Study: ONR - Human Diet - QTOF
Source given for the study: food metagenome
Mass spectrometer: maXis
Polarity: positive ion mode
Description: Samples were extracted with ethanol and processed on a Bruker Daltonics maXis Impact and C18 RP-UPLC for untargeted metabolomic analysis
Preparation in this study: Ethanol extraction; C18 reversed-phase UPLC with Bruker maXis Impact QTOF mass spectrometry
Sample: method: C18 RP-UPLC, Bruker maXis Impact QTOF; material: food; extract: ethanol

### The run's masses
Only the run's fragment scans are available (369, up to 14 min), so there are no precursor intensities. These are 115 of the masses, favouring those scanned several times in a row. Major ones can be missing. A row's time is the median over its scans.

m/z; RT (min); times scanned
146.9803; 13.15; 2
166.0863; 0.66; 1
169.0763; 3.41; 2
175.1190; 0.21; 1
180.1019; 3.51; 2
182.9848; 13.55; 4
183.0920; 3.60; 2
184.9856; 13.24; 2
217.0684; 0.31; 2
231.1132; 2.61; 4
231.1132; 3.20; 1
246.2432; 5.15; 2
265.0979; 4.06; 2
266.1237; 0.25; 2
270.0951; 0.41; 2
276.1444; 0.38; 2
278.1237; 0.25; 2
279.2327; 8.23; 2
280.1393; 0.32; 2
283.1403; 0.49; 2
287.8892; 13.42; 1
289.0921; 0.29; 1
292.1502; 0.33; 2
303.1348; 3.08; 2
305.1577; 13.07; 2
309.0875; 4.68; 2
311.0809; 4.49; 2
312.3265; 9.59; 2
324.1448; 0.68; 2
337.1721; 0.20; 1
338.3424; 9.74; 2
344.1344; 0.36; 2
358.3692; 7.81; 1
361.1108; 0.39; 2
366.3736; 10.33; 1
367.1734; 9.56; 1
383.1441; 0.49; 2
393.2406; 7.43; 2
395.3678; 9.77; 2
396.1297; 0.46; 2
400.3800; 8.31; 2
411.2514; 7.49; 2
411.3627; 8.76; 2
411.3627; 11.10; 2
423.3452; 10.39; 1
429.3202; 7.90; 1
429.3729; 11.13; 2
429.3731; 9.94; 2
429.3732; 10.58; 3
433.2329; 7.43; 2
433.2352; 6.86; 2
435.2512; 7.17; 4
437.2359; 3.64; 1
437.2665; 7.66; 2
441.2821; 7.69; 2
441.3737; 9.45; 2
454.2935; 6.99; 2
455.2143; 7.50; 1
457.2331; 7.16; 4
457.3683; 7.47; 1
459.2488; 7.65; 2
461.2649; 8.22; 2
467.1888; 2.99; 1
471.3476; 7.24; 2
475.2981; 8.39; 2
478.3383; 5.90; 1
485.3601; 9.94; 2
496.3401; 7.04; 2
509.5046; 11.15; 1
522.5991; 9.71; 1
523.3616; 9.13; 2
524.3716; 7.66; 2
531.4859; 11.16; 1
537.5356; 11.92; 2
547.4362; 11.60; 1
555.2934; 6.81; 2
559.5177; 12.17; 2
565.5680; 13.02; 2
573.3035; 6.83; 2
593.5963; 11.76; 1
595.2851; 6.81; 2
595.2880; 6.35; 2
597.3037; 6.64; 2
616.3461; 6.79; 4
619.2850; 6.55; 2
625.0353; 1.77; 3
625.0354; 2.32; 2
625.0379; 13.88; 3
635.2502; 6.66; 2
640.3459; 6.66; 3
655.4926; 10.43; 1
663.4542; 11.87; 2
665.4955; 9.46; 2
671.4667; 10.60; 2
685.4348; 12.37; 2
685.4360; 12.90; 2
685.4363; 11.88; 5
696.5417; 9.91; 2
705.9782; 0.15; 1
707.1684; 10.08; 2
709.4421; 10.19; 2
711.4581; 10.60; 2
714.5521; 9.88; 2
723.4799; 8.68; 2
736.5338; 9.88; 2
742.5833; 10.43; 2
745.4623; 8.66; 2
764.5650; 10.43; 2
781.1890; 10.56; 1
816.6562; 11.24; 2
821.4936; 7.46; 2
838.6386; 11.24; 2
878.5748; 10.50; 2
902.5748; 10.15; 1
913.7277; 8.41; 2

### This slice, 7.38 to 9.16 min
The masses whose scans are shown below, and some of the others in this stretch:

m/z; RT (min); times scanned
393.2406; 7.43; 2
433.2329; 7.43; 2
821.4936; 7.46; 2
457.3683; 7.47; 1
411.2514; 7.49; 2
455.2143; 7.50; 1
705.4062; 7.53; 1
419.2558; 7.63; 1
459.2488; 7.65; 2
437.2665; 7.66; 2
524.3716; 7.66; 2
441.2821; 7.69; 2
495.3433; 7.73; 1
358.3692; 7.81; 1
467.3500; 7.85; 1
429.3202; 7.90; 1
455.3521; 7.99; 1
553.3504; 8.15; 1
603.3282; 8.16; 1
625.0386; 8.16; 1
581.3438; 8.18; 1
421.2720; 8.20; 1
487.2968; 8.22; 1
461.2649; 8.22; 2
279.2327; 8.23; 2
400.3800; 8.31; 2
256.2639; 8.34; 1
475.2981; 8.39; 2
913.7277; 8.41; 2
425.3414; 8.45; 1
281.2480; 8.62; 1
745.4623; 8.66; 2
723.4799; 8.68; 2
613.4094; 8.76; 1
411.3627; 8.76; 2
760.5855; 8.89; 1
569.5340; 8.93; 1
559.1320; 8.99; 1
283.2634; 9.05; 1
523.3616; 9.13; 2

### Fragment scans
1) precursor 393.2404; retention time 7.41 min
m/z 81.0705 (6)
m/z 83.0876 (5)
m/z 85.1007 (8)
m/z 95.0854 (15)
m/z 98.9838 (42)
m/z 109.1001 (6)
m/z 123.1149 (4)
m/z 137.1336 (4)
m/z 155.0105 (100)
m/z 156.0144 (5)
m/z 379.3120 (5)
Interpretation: Composition C19H38O6P+; not identified further. (p = 0.99). Likely class: Glycerophospholipids.
Peak formulas, by exact mass:
m/z 155.0105 C3H8O5P+
m/z 98.9838 H4O4P+
m/z 95.0854 C7H11+
m/z 85.1007 C6H13+
m/z 81.0705 C6H9+

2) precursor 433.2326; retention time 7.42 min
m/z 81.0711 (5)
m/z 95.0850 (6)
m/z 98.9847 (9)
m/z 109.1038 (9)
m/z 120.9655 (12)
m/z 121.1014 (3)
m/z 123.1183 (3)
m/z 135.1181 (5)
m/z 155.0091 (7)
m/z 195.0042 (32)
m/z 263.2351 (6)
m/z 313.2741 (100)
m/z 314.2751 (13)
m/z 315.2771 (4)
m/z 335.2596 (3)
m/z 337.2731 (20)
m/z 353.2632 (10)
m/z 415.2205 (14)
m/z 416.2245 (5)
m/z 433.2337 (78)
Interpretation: Composition C19H39NaO7P+; not identified further.

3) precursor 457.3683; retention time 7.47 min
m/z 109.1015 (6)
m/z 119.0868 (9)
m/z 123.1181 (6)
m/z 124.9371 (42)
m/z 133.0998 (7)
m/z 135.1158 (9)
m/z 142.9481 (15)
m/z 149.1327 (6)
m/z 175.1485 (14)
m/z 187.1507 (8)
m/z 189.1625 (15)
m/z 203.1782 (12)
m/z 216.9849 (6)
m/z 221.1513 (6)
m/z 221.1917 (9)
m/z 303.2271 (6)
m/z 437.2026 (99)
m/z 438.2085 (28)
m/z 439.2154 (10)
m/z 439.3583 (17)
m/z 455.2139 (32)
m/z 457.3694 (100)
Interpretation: Composition C30H49O3+; not identified further. This scan alone may not settle the call. Some main peaks are unassigned, so the spectrum may be mixed.

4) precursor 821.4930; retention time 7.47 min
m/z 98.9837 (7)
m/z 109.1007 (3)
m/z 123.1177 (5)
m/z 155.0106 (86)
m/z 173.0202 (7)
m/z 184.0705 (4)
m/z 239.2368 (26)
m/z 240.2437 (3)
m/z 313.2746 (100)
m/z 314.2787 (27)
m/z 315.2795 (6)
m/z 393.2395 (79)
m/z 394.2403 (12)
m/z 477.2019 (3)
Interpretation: Ion formula probably C38H79O14P2+. (p = 0.87).
Peak formulas, by exact mass:
m/z 393.2395 C19H38O6P+
m/z 313.2746 C19H37O3+
m/z 239.2368 C16H31O+
m/z 173.0202 C3H10O6P+
m/z 155.0106 C3H8O5P+
m/z 123.1177 C9H15+
m/z 98.9837 H4O4P+

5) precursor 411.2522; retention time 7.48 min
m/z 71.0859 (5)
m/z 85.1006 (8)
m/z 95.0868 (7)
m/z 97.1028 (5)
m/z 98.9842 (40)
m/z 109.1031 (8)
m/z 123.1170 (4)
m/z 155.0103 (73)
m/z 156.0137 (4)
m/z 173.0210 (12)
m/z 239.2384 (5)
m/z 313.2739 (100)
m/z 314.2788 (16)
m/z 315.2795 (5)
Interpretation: Likely the lipid LPA 16:0 (C19H39O7P, [M+H]+). (p = 0.78).
Peak formulas, by exact mass:
m/z 313.2739 C19H37O3+
m/z 173.0210 C3H10O6P+
m/z 155.0103 C3H8O5P+
m/z 98.9842 H4O4P+
m/z 85.1006 C6H13+
m/z 71.0859 C5H11+

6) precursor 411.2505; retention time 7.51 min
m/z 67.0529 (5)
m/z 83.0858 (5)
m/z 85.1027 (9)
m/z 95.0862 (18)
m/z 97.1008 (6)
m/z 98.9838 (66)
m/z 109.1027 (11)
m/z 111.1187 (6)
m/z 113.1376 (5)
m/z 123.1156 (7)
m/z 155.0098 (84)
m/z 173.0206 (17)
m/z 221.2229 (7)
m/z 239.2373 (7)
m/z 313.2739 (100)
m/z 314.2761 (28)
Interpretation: Likely the lipid LPA 16:0 (C19H39O7P, [M+H]+). (p = 0.78).
Peak formulas, by exact mass:
m/z 313.2739 C19H37O3+
m/z 239.2373 C16H31O+
m/z 173.0206 C3H10O6P+
m/z 155.0098 C3H8O5P+
m/z 98.9838 H4O4P+
m/z 97.1008 C7H13+
m/z 95.0862 C7H11+
m/z 83.0858 C6H11+

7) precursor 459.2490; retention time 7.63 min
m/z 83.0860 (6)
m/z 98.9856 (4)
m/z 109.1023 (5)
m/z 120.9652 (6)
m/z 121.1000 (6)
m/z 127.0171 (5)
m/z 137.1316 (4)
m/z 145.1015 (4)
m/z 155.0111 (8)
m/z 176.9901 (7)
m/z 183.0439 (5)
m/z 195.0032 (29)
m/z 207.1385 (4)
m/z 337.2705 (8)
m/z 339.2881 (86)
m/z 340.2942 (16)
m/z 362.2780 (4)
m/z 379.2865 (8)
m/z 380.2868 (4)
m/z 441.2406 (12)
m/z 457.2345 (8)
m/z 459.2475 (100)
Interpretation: Ion C21H41NaO7P+, likely [M+Na]+ of C21H41O7P; structure open. (p = 0.96). Likely class: Glycerophospholipids.
Peak formulas, by exact mass:
m/z 459.2475 C21H41NaO7P+ (precursor)
m/z 339.2881 C19H40NaO3+
m/z 337.2705 C19H38NaO3+
m/z 207.1385 C13H19O2+
m/z 195.0032 C3H9NaO6P+
m/z 145.1015 C11H13+
m/z 137.1316 C10H17+
m/z 83.0860 C6H11+

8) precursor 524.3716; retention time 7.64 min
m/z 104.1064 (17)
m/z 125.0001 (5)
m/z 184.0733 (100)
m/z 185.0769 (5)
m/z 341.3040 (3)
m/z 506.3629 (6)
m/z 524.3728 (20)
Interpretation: Level 3: LPC 18:0 | C26H54NO7P | [M+H]+.
Peak formulas, by exact mass:
m/z 524.3728 C26H55NO7P+ (precursor)
m/z 184.0733 C5H15NO4P+
m/z 125.0001 C2H6O4P+
m/z 104.1064 C5H14NO+

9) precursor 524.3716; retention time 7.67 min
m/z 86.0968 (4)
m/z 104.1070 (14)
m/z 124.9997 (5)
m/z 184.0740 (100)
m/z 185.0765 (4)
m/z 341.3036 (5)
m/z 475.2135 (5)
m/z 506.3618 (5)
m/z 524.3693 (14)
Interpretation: lysophosphatidylcholine; LPC 18:0; C26H54NO7P; [M+H]+.
Peak formulas, by exact mass:
m/z 524.3693 C26H55NO7P+ (precursor)
m/z 506.3618 C26H53NO6P+
m/z 341.3036 C21H41O3+
m/z 184.0740 C5H15NO4P+
m/z 124.9997 C2H6O4P+
m/z 104.1070 C5H14NO+
m/z 86.0968 C5H12N+

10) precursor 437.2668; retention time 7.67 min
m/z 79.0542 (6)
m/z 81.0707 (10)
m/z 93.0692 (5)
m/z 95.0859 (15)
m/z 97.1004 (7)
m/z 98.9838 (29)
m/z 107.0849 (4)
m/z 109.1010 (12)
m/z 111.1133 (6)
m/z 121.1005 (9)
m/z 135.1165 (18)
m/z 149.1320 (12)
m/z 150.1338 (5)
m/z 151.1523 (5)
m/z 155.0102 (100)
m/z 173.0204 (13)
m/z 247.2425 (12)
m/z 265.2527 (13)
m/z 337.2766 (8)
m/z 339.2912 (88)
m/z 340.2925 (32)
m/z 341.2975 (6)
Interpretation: Elutes with scan 7, and the two masses fit one molecule, C21H41O7P, as [M+Na]+ there and [M+H]+ here. That would make the ion C21H42O7P+.
Peak formulas, by exact mass:
m/z 265.2527 C18H33O+
m/z 247.2425 C18H31+
m/z 173.0204 C3H10O6P+
m/z 155.0102 C3H8O5P+
m/z 149.1320 C11H17+
m/z 135.1165 C10H15+
m/z 121.1005 C9H13+
m/z 109.1010 C8H13+
m/z 107.0849 C8H11+
m/z 98.9838 H4O4P+
m/z 97.1004 C7H13+
m/z 95.0859 C7H11+
m/z 93.0692 C7H9+
m/z 81.0707 C6H9+
m/z 79.0542 C6H7+

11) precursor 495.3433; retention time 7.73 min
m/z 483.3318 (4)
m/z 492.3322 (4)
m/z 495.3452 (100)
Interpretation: Ion formula probably C30H48NaO4+. This scan alone may not settle the call.

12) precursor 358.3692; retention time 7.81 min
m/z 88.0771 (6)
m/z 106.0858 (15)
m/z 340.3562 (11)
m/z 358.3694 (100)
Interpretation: Composition C22H48NO2+; not identified further. (p = 1.00).
Peak formulas, by exact mass:
m/z 358.3694 C22H48NO2+ (precursor)
m/z 340.3562 C22H46NO+

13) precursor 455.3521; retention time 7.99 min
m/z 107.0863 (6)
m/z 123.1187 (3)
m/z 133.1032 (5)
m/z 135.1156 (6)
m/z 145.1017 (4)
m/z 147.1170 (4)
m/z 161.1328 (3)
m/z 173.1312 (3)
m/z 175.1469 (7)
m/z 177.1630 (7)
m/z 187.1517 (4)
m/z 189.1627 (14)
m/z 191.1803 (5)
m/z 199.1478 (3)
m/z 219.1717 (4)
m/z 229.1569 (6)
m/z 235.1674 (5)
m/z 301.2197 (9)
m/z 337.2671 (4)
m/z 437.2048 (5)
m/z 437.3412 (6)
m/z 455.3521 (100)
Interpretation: Ion formula probably C30H47O3+. Another ion of the same compound would help confirm this.

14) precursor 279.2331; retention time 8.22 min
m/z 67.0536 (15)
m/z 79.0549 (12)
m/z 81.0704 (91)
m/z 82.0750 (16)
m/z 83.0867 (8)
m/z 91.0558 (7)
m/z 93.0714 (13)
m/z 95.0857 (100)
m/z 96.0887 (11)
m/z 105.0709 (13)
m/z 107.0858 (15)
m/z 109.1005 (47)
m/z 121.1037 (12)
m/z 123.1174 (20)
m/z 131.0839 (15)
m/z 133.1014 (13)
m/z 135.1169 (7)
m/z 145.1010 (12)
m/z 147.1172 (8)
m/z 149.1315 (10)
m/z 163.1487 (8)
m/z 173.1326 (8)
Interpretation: Composition C18H31O2+; not identified further. (p = 1.00). Likely class: Fatty Acyls.
Peak formulas, by exact mass:
m/z 163.1487 C12H19+
m/z 149.1315 C11H17+
m/z 147.1172 C11H15+
m/z 145.1010 C11H13+
m/z 135.1169 C10H15+
m/z 133.1014 C10H13+
m/z 123.1174 C9H15+
m/z 109.1005 C8H13+
m/z 107.0858 C8H11+
m/z 105.0709 C8H9+
m/z 95.0857 C7H11+
m/z 81.0704 C6H9+
m/z 79.0549 C6H7+
m/z 67.0536 C5H7+

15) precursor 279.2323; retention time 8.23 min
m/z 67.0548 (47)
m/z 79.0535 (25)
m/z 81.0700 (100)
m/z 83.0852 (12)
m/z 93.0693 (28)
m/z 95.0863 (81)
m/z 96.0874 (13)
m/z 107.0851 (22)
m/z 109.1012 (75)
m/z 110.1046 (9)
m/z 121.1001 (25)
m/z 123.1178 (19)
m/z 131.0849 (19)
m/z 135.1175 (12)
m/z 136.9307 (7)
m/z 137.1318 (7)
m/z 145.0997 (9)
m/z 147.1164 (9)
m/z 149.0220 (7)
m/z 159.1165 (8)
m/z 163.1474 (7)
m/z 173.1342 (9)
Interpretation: Likely the lipid FA 18:3 (C18H30O2, [M+H]+). (p = 0.81).
Peak formulas, by exact mass:
m/z 163.1474 C12H19+
m/z 147.1164 C11H15+
m/z 137.1318 C10H17+
m/z 135.1175 C10H15+
m/z 131.0849 C10H11+
m/z 109.1012 C8H13+
m/z 107.0851 C8H11+
m/z 95.0863 C7H11+
m/z 93.0693 C7H9+
m/z 83.0852 C6H11+
m/z 81.0700 C6H9+
m/z 79.0535 C6H7+
m/z 67.0548 C5H7+

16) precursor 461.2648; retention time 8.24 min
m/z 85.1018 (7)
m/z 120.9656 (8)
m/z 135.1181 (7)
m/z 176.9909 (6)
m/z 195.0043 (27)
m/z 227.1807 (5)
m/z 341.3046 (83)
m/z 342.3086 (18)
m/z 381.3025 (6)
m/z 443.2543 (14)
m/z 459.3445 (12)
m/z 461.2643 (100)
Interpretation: Losses from the precursor: H2O to 443.2543. Small ions: 85.1018 C6H13+.

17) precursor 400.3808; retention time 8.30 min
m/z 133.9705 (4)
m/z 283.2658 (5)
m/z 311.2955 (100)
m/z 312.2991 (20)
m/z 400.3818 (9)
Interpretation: Ion formula probably C24H50NO3+. (p = 0.86).
Peak formulas, by exact mass:
m/z 400.3818 C24H50NO3+ (precursor)
m/z 311.2955 C20H39O2+
Structure candidates for C24H50NO3 [M]+, most likely first:
2-hydroxyethyl-dimethyl-(2-octadecanoyloxyethyl)azanium, CCCCCCCCCCCCCCCCCC(=O)OCC[N+](C)(C)CCO: 45%
not listed: 55%

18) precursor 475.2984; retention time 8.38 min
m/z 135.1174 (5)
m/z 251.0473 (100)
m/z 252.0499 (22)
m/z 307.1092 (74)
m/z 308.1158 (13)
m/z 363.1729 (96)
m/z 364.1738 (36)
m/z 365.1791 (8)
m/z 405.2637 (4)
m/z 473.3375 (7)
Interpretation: Ion C28H44O4P+, likely [M+H]+ of C28H43O4P; structure open. (p = 0.89). Likely class: Organic phosphoric acids and derivatives.
Peak formulas, by exact mass:
m/z 363.1729 C20H28O4P+
m/z 307.1092 C16H20O4P+
m/z 251.0473 C12H12O4P+
m/z 135.1174 C10H15+

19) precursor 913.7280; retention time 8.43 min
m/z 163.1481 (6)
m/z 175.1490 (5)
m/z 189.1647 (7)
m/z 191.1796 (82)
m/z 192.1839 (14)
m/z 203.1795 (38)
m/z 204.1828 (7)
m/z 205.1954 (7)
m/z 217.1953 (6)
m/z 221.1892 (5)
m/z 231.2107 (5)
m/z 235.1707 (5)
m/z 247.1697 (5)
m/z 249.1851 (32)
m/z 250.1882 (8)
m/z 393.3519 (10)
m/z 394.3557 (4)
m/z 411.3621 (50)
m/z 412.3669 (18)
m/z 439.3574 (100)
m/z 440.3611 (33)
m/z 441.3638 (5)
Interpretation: Composition C60H97O6+; not identified further. (p = 0.96).
Peak formulas, by exact mass:
m/z 439.3574 C30H47O2+
m/z 411.3621 C29H47O+
m/z 393.3519 C29H45+
m/z 249.1851 C16H25O2+
m/z 247.1697 C16H23O2+
m/z 231.2107 C17H27+
m/z 221.1892 C15H25O+
m/z 217.1953 C16H25+
m/z 205.1954 C15H25+
m/z 203.1795 C15H23+
m/z 191.1796 C14H23+
m/z 189.1647 C14H21+
m/z 175.1490 C13H19+
m/z 163.1481 C12H19+

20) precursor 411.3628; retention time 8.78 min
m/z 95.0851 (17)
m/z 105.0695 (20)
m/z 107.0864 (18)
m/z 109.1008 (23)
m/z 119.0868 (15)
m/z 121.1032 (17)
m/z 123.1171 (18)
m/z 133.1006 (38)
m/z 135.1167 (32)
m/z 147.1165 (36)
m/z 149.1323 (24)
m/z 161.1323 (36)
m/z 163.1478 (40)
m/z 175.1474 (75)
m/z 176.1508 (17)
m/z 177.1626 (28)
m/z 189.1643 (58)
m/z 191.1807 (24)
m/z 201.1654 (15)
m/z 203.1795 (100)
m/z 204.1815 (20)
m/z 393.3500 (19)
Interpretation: Composition C29H47O+; not identified further. (p = 0.99). Likely class: Prenol lipids.
Peak formulas, by exact mass:
m/z 393.3500 C29H45+
m/z 203.1795 C15H23+
m/z 189.1643 C14H21+
m/z 175.1474 C13H19+
m/z 163.1478 C12H19+
m/z 161.1323 C12H17+
m/z 149.1323 C11H17+
m/z 147.1165 C11H15+
m/z 135.1167 C10H15+
m/z 133.1006 C10H13+
m/z 123.1171 C9H15+
m/z 109.1008 C8H13+
m/z 107.0864 C8H11+
m/z 105.0695 C8H9+
m/z 95.0851 C7H11+
Structure candidates for C29H46O [M+H]+, most likely first:
CC1(C)CCC2=C(C1)C1=CCC3C4(C)CCC(O)C(C)(C)C4CCC3(C)C1(C)CC2: 19%
not listed: 81%

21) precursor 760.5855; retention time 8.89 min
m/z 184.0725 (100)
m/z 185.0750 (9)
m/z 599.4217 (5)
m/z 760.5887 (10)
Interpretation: Likely the lipid PC 34:1 (C42H82NO8P, [M+H]+). (p = 0.89).
Peak formulas, by exact mass:
m/z 760.5887 C42H83NO8P+ (precursor)
m/z 184.0725 C5H15NO4P+

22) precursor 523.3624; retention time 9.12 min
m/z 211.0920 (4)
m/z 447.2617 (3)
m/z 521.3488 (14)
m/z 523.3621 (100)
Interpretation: Ion formula probably C28H52NaO7+. This scan alone may not settle the call.

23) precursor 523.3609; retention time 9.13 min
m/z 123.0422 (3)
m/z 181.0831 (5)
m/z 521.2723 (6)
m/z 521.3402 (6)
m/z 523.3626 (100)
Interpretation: Ion formula probably C28H52NaO7+. This scan alone may not settle the call.

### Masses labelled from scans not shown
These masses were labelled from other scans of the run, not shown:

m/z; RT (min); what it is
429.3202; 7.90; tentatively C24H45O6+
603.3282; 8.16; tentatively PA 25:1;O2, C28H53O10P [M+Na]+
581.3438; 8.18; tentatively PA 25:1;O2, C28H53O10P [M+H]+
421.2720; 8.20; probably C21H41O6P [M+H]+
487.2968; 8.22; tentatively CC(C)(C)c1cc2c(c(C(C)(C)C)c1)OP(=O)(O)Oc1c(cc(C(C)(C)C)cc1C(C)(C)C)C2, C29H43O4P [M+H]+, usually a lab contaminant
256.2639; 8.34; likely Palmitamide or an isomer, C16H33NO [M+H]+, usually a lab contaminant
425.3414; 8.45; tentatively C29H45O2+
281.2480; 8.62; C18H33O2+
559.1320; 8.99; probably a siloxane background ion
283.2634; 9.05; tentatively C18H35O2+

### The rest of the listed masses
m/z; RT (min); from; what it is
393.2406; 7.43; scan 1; C19H38O6P+
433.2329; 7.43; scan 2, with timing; probably [M+Na]+ of the molecule that gives 411.2514 (likely LPA 16:0)
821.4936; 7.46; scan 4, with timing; probably [2M+H]+ of the molecule that gives 411.2514 (likely LPA 16:0)
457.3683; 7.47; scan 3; probably C30H49O3+ (the spectrum may be mixed)
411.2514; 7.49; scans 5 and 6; likely LPA 16:0, C19H39O7P [M+H]+
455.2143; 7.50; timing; probably [M+2Na-H]+ of the molecule that gives 411.2514 (likely LPA 16:0)
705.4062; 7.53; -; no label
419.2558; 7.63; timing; probably [M+H-H2O]+ of the molecule that gives 437.2665 (C21H41O7P)
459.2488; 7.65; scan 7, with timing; probably [M+Na]+ of the molecule that gives 437.2665 (C21H41O7P)
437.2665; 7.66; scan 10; probably C21H41O7P [M+H]+
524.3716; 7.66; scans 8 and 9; LPC 18:0, C26H54NO7P [M+H]+
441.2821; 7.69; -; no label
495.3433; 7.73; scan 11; tentatively C30H48NaO4+
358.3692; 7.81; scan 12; C22H48NO2+
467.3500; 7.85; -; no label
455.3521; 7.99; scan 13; tentatively C30H47O3+
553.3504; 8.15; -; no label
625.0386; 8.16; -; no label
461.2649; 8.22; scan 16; no label
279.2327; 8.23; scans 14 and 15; likely FA 18:3, C18H30O2 [M+H]+
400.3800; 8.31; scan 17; tentatively C24H50NO3+
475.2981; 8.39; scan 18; probably C28H43O4P [M+H]+
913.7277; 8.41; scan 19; C60H97O6+
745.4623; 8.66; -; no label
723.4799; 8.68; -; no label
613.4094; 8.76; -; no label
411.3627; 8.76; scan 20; C29H47O+
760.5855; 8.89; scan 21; likely PC 34:1, C42H82NO8P [M+H]+
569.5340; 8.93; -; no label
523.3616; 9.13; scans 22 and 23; tentatively C28H52NaO7+

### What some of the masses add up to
- At 7.49 min, 4 masses probably come from one molecule, likely LPA 16:0 (C19H39O7P): 411.2514 [M+H]+, 433.2329 [M+Na]+, 455.2143 [M+2Na-H]+ and 821.4936 [2M+H]+.
- At 7.66 min, 3 masses probably come from one molecule, C21H41O7P: 437.2665 [M+H]+, 459.2488 [M+Na]+ and 419.2558 [M+H-H2O]+.